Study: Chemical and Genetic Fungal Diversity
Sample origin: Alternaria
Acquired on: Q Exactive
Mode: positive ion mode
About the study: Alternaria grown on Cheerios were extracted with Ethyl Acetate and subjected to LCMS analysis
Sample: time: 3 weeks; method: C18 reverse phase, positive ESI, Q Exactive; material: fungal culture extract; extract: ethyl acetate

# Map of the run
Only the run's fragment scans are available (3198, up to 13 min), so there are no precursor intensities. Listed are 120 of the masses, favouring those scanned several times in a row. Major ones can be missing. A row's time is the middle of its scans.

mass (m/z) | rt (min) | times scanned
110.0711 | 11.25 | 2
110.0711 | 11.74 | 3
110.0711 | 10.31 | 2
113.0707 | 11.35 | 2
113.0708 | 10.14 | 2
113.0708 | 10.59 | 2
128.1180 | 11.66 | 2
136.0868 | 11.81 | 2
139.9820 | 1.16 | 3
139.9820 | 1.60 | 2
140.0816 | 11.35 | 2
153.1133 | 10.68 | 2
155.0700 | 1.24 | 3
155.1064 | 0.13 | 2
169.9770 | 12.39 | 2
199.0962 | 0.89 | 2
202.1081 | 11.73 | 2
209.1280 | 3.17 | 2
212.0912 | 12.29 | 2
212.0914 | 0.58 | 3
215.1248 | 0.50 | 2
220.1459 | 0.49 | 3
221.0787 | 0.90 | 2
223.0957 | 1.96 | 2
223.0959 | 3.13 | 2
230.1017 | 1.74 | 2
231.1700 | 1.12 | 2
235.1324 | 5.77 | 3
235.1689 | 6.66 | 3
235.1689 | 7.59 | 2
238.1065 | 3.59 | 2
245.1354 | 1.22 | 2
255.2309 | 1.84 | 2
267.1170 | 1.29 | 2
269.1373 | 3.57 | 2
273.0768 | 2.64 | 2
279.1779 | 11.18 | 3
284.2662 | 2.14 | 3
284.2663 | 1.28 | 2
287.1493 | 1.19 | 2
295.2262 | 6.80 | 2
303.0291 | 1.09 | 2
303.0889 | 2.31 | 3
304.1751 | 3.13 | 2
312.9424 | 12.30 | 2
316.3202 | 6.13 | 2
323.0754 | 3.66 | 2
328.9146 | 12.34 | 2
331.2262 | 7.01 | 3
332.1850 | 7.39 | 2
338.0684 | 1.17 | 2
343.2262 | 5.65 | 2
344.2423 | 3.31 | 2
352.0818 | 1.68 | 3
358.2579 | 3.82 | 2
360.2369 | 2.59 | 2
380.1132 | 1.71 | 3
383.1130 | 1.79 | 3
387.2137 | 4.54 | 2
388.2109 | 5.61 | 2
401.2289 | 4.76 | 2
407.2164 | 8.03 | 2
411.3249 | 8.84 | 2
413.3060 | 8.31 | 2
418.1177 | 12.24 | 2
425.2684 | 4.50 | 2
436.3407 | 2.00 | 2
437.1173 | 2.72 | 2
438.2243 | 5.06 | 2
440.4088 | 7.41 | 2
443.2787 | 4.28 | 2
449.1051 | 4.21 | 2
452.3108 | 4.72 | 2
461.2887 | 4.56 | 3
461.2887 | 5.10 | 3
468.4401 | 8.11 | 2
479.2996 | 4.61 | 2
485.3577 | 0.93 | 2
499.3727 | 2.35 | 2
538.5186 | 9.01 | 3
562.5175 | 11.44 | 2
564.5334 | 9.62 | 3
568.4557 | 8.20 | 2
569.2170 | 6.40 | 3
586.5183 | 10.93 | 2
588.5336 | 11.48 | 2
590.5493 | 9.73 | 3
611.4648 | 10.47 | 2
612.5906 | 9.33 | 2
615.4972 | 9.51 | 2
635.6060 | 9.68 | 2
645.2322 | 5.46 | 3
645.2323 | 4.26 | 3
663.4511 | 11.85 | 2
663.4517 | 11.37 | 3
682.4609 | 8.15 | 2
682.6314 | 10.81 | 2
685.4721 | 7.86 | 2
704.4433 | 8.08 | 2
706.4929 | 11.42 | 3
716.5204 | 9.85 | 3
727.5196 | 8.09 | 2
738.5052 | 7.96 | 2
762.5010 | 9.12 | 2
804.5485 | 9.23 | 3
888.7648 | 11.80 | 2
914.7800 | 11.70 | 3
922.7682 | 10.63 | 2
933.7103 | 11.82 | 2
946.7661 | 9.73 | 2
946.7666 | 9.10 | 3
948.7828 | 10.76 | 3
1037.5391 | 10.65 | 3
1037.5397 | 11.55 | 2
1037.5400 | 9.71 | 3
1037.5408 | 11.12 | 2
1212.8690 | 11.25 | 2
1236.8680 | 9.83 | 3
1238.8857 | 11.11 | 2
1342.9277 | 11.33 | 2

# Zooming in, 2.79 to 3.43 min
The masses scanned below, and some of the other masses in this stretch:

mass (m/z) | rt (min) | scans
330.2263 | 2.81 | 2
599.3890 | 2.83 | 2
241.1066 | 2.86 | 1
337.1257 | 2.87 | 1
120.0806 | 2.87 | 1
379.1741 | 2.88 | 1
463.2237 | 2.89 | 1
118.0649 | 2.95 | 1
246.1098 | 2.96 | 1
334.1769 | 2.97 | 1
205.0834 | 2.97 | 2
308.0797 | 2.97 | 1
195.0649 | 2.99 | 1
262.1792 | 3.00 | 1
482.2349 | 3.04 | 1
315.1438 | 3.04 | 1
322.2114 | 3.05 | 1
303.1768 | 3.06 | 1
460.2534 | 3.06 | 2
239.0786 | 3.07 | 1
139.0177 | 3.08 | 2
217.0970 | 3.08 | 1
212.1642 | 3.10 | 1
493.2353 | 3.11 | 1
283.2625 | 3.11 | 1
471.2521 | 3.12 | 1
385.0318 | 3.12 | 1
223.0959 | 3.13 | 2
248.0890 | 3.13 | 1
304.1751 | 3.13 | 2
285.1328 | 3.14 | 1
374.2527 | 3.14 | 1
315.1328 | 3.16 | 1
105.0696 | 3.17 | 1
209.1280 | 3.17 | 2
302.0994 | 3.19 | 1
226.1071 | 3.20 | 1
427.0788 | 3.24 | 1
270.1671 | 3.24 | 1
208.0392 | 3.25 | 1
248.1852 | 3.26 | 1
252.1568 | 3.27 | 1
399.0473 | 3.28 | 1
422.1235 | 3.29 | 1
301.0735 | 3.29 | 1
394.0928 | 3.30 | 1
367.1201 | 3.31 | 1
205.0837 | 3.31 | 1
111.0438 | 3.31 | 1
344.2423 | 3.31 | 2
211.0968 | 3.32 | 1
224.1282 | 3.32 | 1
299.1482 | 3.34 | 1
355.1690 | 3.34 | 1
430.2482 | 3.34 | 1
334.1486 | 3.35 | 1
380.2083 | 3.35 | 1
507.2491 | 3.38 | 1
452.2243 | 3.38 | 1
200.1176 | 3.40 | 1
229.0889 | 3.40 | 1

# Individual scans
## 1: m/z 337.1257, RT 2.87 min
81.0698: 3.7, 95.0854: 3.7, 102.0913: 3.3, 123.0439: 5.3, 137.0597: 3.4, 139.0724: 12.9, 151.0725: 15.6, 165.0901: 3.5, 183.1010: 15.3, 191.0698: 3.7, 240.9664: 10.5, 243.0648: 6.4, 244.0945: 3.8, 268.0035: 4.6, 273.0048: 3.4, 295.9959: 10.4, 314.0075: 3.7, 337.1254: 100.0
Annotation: Low-mass fragments fit 137.0597 C8H9O2+, 123.0439 C7H7O2+, 102.0913 C5H12NO+, 95.0854 C7H11+, 81.0698 C6H9+. Formula: undetermined. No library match.

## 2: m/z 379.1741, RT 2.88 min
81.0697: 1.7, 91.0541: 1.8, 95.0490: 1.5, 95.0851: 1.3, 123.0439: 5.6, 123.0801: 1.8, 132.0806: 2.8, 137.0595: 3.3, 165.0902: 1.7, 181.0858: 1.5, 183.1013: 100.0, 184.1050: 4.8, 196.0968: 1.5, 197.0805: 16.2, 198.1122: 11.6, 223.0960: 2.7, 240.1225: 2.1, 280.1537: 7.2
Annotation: C20H27O7+; most likely C20H26O7 as [M+H]+. No structure assigned. Confidence 0.87.
Candidates for C20H26O7 [M+H]+, with the chance of each:
CC(=O)CC1CCCC=CC(=O)OC(CC(C)=O)CCC(=O)C=CC(=O)O1 (in silico) (0.09)
4,7,9,9'-Tetrahydroxy-3,3'-dimethoxy-8-O-4'-neolignan, COc1cc(C(O)C(CO)Oc2ccc(CCCO)cc2OC)ccc1O (0.05)
other (0.86)
Peak assignments:
123.0439 C7H7O2+
183.1013 C10H15O3+ loss of C10H12O4
197.0805 C10H13O4+ loss of C10H14O3

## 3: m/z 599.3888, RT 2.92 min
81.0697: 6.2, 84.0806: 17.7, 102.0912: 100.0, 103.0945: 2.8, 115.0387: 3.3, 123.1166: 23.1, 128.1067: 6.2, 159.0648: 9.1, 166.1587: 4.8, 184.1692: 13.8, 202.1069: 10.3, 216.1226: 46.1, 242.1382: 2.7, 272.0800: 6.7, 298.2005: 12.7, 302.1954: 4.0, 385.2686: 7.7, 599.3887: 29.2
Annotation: Candidate ion formulas, none certain: C31H55N2O9+ 0.73. Under C31H55N2O9+: assigned product ions: 385.2686 C20H37N2O5+, 298.2005 C16H28NO4+, 216.1226 C10H18NO4+, 202.1069 C9H16NO4+, 184.1692 C11H22NO+, 166.1587 C11H20N+, 159.0648 C7H11O4+, 128.1067 C7H14NO+, 123.1166 C9H15+, 102.0912 C5H12NO+, 84.0806 C5H10N+, 81.0697 C6H9+. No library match.

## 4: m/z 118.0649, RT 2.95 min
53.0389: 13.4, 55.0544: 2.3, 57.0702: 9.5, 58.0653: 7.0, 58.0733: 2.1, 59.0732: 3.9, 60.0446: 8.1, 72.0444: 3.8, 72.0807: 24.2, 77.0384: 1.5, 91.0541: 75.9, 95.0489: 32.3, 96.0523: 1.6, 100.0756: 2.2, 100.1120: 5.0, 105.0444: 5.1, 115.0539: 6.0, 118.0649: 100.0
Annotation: Composition C8H8N+; not identified further. A better scan would help confirm this. Confidence 0.96.
Peak assignments:
53.0389 C4H5+ loss of C4H3N
91.0541 C7H7+ loss of HCN
118.0649 C8H8N+ precursor

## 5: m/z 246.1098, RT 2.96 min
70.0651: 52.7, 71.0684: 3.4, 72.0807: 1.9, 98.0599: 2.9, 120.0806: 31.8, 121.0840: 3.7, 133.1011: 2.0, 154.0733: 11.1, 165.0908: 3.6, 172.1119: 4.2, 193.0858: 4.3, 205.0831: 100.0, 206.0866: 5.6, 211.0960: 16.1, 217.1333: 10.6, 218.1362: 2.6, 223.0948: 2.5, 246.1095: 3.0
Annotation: Ion formula probably C12H17NNaO3+. Another ion of the same compound would help confirm this. Confidence 0.82.
Peak assignments:
70.0651 C4H8N+ loss of C8H9NaO3
120.0806 C8H10N+ loss of C4H7NaO3
172.1119 C12H14N+
193.0858 C11H13O3+ loss of CH4NNa
205.0831 C10H14NaO3+ loss of C2H3N
246.1095 C12H17NNaO3+ precursor

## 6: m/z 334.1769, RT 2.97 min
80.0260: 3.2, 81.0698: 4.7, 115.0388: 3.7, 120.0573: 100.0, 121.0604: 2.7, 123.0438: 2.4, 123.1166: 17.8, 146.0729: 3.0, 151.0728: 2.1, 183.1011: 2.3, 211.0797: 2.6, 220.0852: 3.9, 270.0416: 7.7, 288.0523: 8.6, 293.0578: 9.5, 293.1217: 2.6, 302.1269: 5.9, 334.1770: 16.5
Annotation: C16H29ClNO4+; most likely C16H28ClNO4 as [M+H]+. No structure assigned. Confidence 0.74.
Candidates for C16H28ClNO4 [M+H]+, with the chance of each:
CC1(C)CC(OC(=O)CCCC(=O)O)CC(C)(C)N1CCCl (in silico) (0.14)
other (0.86)
Peak assignments:
81.0698 C6H9+
120.0573 C5H11ClN+
123.1166 C9H15+
334.1770 C16H29ClNO4+ precursor

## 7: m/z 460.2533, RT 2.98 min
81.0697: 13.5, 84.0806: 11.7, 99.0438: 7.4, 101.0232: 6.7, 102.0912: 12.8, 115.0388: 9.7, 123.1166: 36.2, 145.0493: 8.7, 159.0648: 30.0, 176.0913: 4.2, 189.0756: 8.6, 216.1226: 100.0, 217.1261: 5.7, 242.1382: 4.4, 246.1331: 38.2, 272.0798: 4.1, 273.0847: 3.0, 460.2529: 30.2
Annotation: C22H38NO9+; most likely C22H37NO9 as [M+H]+. No structure assigned. Confidence 0.84.
Candidates for C22H37NO9 [M+H]+, with the chance of each:
COC(=O)CCC(=O)OC1CC(C)(C)N(CCOC(=O)CCC(=O)OCCO)C(C)(C)C1 (in silico) (0.20)
other (0.80)
Peak assignments:
81.0697 C6H9+
84.0806 C5H10N+
99.0438 C5H7O2+
101.0232 C4H5O3+
102.0912 C5H12NO+
115.0388 C5H7O3+
123.1166 C9H15+
145.0493 C6H9O4+
159.0648 C7H11O4+
176.0913 C7H14NO4+
189.0756 C8H13O5+
216.1226 C10H18NO4+
242.1382 C12H20NO4+
246.1331 C11H20NO5+
460.2529 C22H38NO9+ precursor

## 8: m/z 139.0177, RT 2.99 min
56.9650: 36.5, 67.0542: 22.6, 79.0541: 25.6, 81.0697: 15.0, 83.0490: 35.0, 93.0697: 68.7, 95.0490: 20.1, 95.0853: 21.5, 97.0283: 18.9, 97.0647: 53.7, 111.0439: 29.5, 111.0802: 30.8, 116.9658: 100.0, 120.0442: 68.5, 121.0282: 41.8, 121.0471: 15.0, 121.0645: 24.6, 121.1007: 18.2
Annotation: Formula: undetermined. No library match.

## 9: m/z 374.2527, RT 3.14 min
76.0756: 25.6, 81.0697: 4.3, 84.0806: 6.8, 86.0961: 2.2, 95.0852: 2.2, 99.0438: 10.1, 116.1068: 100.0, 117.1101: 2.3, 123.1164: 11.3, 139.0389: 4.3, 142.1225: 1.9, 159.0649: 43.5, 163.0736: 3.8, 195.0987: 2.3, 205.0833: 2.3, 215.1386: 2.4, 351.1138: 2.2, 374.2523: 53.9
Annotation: Ion formula probably C19H36NO6+. Confidence 0.51.
Peak assignments:
76.0756 C3H10NO+
81.0697 C6H9+
84.0806 C5H10N+
99.0438 C5H7O2+
116.1068 C6H14NO+
123.1164 C9H15+
139.0389 C7H7O3+
159.0649 C7H11O4+
374.2523 C19H36NO6+ precursor

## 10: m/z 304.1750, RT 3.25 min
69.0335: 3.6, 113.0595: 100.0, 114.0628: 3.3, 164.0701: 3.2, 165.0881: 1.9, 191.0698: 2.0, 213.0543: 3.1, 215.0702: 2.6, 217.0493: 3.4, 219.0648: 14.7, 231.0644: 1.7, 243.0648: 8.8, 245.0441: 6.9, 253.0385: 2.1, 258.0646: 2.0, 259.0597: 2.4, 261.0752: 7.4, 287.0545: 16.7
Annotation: [M+NH4]+ of C14H22O6; best candidate, uncertain: C=C(C)C(=O)OCCOCCOCCOC(=O)C(=C)C. Confidence 0.62. Class: Carboxylic acids and derivatives.
Candidates for C14H22O6 [M+NH4]+, with the chance of each:
C=C(C)C(=O)OCCOCCOCCOC(=O)C(=C)C (0.62)
other (0.38)
Peak assignments:
113.0595 C6H9O2+ loss of C8H17NO4

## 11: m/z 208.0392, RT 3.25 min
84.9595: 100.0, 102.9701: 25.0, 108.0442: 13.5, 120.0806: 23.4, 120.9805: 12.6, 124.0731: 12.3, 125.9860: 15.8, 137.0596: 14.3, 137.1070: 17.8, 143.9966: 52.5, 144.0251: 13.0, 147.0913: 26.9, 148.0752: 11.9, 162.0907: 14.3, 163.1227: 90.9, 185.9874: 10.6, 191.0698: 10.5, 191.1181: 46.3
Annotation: Formula: undetermined. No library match.

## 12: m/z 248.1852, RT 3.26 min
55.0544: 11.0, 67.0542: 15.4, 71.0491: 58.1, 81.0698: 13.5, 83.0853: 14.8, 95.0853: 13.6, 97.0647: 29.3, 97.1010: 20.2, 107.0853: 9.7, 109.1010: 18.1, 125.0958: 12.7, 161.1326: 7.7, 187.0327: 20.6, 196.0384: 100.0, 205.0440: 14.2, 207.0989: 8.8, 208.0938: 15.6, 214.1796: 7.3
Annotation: C12H26NO4+; most likely C12H22O4 as [M+NH4]+. No structure assigned. Confidence 0.88.
Peak assignments:
55.0544 C4H7+ loss of C8H19NO4
67.0542 C5H7+
71.0491 C4H7O+ loss of C8H19NO3
81.0698 C6H9+
83.0853 C6H11+ loss of C6H15NO4
95.0853 C7H11+
97.0647 C6H9O+
97.1010 C7H13+ loss of C5H13NO4
107.0853 C8H11+
109.1010 C8H13+
125.0958 C8H13O+

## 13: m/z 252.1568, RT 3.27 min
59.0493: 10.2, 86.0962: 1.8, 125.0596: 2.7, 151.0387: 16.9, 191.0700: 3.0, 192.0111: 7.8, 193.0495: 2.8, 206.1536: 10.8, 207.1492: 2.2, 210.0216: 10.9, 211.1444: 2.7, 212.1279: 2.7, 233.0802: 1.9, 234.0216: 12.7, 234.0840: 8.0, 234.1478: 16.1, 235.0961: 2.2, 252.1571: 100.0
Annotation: Ion formula probably C12H23NNaO3+. A better scan would help confirm this.

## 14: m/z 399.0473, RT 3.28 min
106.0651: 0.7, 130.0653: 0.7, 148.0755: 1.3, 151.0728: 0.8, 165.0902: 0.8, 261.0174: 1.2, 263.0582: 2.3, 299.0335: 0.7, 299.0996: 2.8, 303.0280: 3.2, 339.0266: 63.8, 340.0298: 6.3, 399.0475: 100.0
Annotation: C15H18Cl2N2NaO5+; most likely C15H18Cl2N2O5 as [M+Na]+. No structure assigned. Another ion of the same compound would help confirm this. Confidence 0.76.
Peak assignments:
299.0996 C14H16N2NaO4+ loss of CH2Cl2O
339.0266 C13H14Cl2N2NaO3+ loss of C2H4O2
399.0475 C15H18Cl2N2NaO5+ precursor

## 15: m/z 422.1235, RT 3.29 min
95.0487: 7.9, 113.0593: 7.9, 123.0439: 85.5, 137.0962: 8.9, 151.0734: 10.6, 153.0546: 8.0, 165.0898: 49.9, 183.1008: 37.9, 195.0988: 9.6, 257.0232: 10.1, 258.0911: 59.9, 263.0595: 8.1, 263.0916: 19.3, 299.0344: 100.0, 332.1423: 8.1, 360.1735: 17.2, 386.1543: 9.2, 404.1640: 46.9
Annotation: Reads as metal adduct ion. Confidence 0.51.

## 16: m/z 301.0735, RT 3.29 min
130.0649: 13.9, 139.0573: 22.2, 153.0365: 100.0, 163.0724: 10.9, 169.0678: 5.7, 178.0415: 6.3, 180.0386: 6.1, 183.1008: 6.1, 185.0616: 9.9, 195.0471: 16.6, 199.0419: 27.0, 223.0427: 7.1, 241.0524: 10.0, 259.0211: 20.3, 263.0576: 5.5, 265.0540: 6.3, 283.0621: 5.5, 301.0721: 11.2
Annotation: Precursor loses C2H4O2 to 241.0524. Low-mass fragments fit 130.0649 C9H8N+. Candidate ion formulas, none certain: C13H17O6S+ 0.25. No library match.

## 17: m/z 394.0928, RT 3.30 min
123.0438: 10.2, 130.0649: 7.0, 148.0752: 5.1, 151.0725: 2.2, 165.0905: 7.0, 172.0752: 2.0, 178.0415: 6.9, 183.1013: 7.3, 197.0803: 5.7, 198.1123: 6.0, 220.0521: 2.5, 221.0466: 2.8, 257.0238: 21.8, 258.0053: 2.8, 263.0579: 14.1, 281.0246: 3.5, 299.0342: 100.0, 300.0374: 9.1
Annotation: Appears at about the same time as scan 14, and the two masses fit one molecule, C15H18Cl2N2O5, as [M+Na]+ there and [M+NH4]+ here. So this ion is probably C15H22Cl2N3O5+.
Candidates for C15H18Cl2N2O5 [M+NH4]+, with the chance of each:
CC(=O)Nc1ccc(C(O)C(COC(C)=O)NC(=O)C(Cl)Cl)cc1 (in silico) (0.20)
other (0.80)
Peak assignments:
123.0438 C7H7O2+
130.0649 C9H8N+
148.0752 C9H10NO+
165.0905 C10H13O2+
178.0415 C10H9ClN+
183.1013 C10H15O3+
197.0803 C10H13O4+ loss of C5H9Cl2N3O
198.1123 C10H16NO3+ loss of C5H6Cl2N2O2
257.0238 C11H11Cl2N2O+ loss of C4H11NO4
263.0579 C13H12ClN2O2+
299.0342 C13H13Cl2N2O2+

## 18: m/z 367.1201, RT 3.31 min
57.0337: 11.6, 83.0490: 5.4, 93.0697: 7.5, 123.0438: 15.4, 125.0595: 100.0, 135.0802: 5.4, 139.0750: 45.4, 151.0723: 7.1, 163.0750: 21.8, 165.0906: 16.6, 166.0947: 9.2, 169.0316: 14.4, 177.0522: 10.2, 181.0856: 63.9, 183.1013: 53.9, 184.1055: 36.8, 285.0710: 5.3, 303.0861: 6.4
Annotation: Low-mass fragments fit 135.0802 C9H11O+, 125.0595 C7H9O2+, 123.0438 C7H7O2+, 93.0697 C7H9+, 83.0490 C5H7O+, 57.0337 C3H5O+. Formula: undetermined. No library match.

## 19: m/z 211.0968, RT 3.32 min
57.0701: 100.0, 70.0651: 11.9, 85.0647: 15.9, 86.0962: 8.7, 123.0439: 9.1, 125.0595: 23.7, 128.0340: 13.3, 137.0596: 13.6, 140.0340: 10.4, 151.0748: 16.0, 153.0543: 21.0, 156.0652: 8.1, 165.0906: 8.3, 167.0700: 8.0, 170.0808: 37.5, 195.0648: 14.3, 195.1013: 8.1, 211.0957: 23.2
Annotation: Precursor loses C2H4O2 to 151.0748. Low-mass fragments fit 156.0652 C7H10NO3+, 153.0543 C8H9O3+, 140.0340 C6H6NO3+, 137.0596 C8H9O2+, 125.0595 C7H9O2+, 123.0439 C7H7O2+, 85.0647 C5H9O+, 70.0651 C4H8N+, 57.0701 C4H9+. Formula: undetermined. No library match.

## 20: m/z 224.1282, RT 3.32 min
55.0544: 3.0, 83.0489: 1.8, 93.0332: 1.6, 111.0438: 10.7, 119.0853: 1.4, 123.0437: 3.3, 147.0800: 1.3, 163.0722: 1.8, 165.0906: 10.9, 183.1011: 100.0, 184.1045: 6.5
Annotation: Composition C12H18NO3+; not identified further. A better scan would help confirm this. Confidence 0.91.
Peak assignments:
111.0438 C6H7O2+ loss of C6H11NO
165.0906 C10H13O2+ loss of C2H5NO
183.1011 C10H15O3+ loss of C2H3N

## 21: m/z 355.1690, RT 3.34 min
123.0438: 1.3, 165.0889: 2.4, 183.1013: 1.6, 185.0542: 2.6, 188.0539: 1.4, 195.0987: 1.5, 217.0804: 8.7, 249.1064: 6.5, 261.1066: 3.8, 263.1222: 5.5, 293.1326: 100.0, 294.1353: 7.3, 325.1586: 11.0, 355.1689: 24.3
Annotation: Ion formula probably C12H24N6NaO5+. Confidence 0.67.
Candidates for C12H24N6O5 [M+Na]+, with the chance of each:
COCN(COC)c1nc(NCO)nc(N(COC)COC)n1 (0.20)
COCNc1nc(N(CO)COC)nc(N(COC)COC)n1 (0.15)
other (0.65)
Peak assignments:
249.1064 C8H14N6NaO2+ loss of C4H10O3
263.1222 C9H16N6NaO2+ loss of C3H8O3
293.1326 C10H18N6NaO3+ loss of C2H6O2
325.1586 C11H22N6NaO4+ loss of CH2O
355.1689 C12H24N6NaO5+ precursor

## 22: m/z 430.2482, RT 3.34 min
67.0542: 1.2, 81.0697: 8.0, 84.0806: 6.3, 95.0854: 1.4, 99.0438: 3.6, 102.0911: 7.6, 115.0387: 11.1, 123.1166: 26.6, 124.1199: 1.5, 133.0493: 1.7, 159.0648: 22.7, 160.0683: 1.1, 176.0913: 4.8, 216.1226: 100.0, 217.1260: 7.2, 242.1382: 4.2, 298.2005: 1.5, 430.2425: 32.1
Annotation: Low-mass fragments fit 159.0648 C7H11O4+, 123.1166 C9H15+, 115.0387 C5H7O3+, 102.0911 C5H12NO+, 84.0806 C5H10N+, 81.0697 C6H9+. Formula: undetermined. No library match.

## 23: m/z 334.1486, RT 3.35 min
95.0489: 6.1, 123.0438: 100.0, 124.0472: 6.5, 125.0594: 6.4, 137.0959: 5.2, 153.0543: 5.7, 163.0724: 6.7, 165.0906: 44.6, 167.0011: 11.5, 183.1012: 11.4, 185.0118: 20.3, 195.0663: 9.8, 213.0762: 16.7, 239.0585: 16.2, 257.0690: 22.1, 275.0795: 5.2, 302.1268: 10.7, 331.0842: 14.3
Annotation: C14H24NO8+; most likely C14H20O8 as [M+NH4]+. No structure assigned. Another ion of the same compound would help confirm this. Confidence 0.86.
Peak assignments:
95.0489 C6H7O+
123.0438 C7H7O2+
125.0594 C7H9O2+
137.0959 C9H13O+ loss of C5H11NO7
153.0543 C8H9O3+ loss of C6H15NO5
165.0906 C10H13O2+ loss of C4H11NO6
183.1012 C10H15O3+ loss of C4H9NO5
213.0762 C10H13O5+ loss of C4H11NO3

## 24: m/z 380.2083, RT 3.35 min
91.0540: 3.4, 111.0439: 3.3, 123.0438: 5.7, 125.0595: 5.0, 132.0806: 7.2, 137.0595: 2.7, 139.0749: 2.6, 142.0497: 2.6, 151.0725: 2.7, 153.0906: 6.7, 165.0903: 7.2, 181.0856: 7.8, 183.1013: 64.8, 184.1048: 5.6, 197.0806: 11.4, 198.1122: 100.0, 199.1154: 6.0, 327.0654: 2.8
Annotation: Low-mass fragments fit 132.0806 C9H10N+, 123.0438 C7H7O2+. Candidate ion formulas, none certain: C17H34NO6S+ 0.18. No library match.

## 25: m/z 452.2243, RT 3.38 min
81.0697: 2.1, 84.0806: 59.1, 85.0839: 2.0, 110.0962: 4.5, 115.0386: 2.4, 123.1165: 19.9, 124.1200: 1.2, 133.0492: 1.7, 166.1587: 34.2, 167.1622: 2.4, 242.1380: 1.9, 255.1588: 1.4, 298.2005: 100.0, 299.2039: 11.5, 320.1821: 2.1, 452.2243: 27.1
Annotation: [M+Na]+ of C21H35NO8; best candidate, uncertain: COC(=O)CCC(=O)OCCN1C(C)(C)CC(OC(=O)CCC(=O)OC)CC1(C)C. Confidence 0.52.
Candidates for C21H35NO8 [M+Na]+, with the chance of each:
COC(=O)CCC(=O)OCCN1C(C)(C)CC(OC(=O)CCC(=O)OC)CC1(C)C (0.52)
other (0.48)
Peak assignments:
84.0806 C5H10N+
110.0962 C7H12N+
123.1165 C9H15+
166.1587 C11H20N+
298.2005 C16H28NO4+ loss of C5H7NaO4
452.2243 C21H35NNaO8+ precursor

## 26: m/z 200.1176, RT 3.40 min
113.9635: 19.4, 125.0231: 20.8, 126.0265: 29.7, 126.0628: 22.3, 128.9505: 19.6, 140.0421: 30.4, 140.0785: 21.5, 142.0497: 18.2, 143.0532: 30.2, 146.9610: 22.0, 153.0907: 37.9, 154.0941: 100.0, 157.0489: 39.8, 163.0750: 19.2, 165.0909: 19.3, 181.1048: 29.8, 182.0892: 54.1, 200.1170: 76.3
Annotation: Formula: undetermined. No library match.

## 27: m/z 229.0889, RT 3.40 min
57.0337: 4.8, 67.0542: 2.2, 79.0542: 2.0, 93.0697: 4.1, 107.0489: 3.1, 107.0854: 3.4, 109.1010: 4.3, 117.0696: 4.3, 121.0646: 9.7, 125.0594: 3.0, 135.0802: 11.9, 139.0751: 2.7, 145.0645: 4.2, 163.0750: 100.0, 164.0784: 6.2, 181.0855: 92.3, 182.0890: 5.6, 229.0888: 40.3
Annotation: C11H17O3S+; most likely C11H16O3S as [M+H]+. No structure assigned. Confidence 0.86.
Peak assignments:
57.0337 C3H5O+ loss of C8H12O2S
93.0697 C7H9+ loss of C4H8O3S
109.1010 C8H13+ loss of C3H4O3S
117.0696 C9H9+
121.0646 C8H9O+ loss of C3H8O2S
135.0802 C9H11O+ loss of C2H6O2S
145.0645 C10H9O+
163.0750 C10H11O2+
181.0855 C10H13O3+ loss of CH4S
229.0888 C11H17O3S+ precursor

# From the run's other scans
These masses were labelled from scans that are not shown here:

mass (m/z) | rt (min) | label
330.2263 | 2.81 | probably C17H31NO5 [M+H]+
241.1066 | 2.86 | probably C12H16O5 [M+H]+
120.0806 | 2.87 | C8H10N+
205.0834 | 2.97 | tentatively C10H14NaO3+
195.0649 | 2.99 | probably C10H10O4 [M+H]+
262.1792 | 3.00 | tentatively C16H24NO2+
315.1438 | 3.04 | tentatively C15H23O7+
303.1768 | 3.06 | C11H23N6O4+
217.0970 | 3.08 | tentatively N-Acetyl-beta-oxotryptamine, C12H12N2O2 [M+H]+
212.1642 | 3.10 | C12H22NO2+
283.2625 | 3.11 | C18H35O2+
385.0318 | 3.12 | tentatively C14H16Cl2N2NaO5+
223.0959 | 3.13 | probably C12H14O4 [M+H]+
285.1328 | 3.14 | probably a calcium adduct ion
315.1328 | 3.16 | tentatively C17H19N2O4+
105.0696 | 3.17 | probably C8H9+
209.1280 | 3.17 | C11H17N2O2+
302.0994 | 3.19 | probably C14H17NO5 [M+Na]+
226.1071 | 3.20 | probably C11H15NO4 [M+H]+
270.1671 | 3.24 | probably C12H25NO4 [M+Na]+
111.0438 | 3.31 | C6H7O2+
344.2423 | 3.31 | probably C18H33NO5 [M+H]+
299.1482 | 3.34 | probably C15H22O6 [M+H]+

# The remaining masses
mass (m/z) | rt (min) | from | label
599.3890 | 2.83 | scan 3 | unknown
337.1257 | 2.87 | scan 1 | unknown
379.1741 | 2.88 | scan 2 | probably C20H26O7 [M+H]+
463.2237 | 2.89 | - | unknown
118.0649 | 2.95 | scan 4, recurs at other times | probably C8H8N+ (perhaps background, or a peak's tail)
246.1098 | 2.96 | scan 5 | tentatively C12H17NNaO3+
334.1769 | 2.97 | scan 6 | probably C16H28ClNO4 [M+H]+
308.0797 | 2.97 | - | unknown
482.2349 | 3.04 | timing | probably [M+Na]+ of the molecule that gives 460.2534 (C22H37NO9)
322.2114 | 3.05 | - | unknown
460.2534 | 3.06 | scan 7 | probably C22H37NO9 [M+H]+
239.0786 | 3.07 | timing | probably [M+Na]+ of the molecule that gives 217.0970 (tentatively N-Acetyl-beta-oxotryptamine)
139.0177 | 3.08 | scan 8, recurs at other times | unknown (perhaps background, or a peak's tail)
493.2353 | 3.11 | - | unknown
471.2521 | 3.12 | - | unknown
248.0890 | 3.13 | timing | probably [M+Na]+ of the molecule that gives 226.1071 (C11H15NO4)
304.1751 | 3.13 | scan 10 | tentatively C=C(C)C(=O)OCCOCCOCCOC(=O)C(=C)C, C14H22O6 [M+NH4]+, usually a lab contaminant
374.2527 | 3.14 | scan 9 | tentatively C19H36NO6+
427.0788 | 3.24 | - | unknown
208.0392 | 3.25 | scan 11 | unknown
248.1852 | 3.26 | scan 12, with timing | probably [M+H]+ of the molecule that gives 270.1671 (C12H25NO4)
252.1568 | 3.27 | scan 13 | tentatively C12H23NNaO3+
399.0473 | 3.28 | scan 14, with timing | probably [M+Na]+ of the molecule that gives 394.0928 (C15H18Cl2N2O5)
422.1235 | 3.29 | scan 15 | probably a metal adduct ion
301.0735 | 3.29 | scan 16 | unknown
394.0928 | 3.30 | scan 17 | probably C15H18Cl2N2O5 [M+NH4]+
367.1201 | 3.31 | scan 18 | unknown
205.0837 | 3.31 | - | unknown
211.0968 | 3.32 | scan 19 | unknown
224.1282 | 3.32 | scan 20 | probably C12H18NO3+
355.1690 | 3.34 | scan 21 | tentatively C12H24N6NaO5+
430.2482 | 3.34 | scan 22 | unknown
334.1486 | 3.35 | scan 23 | probably C14H20O8 [M+NH4]+
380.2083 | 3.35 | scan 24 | unknown
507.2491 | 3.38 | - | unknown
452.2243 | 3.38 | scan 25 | tentatively COC(=O)CCC(=O)OCCN1C(C)(C)CC(OC(=O)CCC(=O)OC)CC1(C)C, C21H35NO8 [M+Na]+, usually a lab contaminant
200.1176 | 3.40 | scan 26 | unknown
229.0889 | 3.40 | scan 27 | probably C11H16O3S [M+H]+

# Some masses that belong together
- At 3.06 min, 2 masses probably come from one molecule, C22H37NO9: 460.2534 [M+H]+ and 482.2349 [M+Na]+.
- At 3.08 min, 2 masses probably come from one molecule, tentatively N-Acetyl-beta-oxotryptamine (C12H12N2O2): 217.0970 [M+H]+ and 239.0786 [M+Na]+.
- At 3.20 min, 2 masses probably come from one molecule, C11H15NO4: 226.1071 [M+H]+ and 248.0890 [M+Na]+.
- At 3.24 min, 2 masses probably come from one molecule, C12H25NO4: 270.1671 [M+Na]+ and 248.1852 [M+H]+.
- At 3.30 min, 2 masses probably come from one molecule, C15H18Cl2N2O5: 394.0928 [M+NH4]+ and 399.0473 [M+Na]+.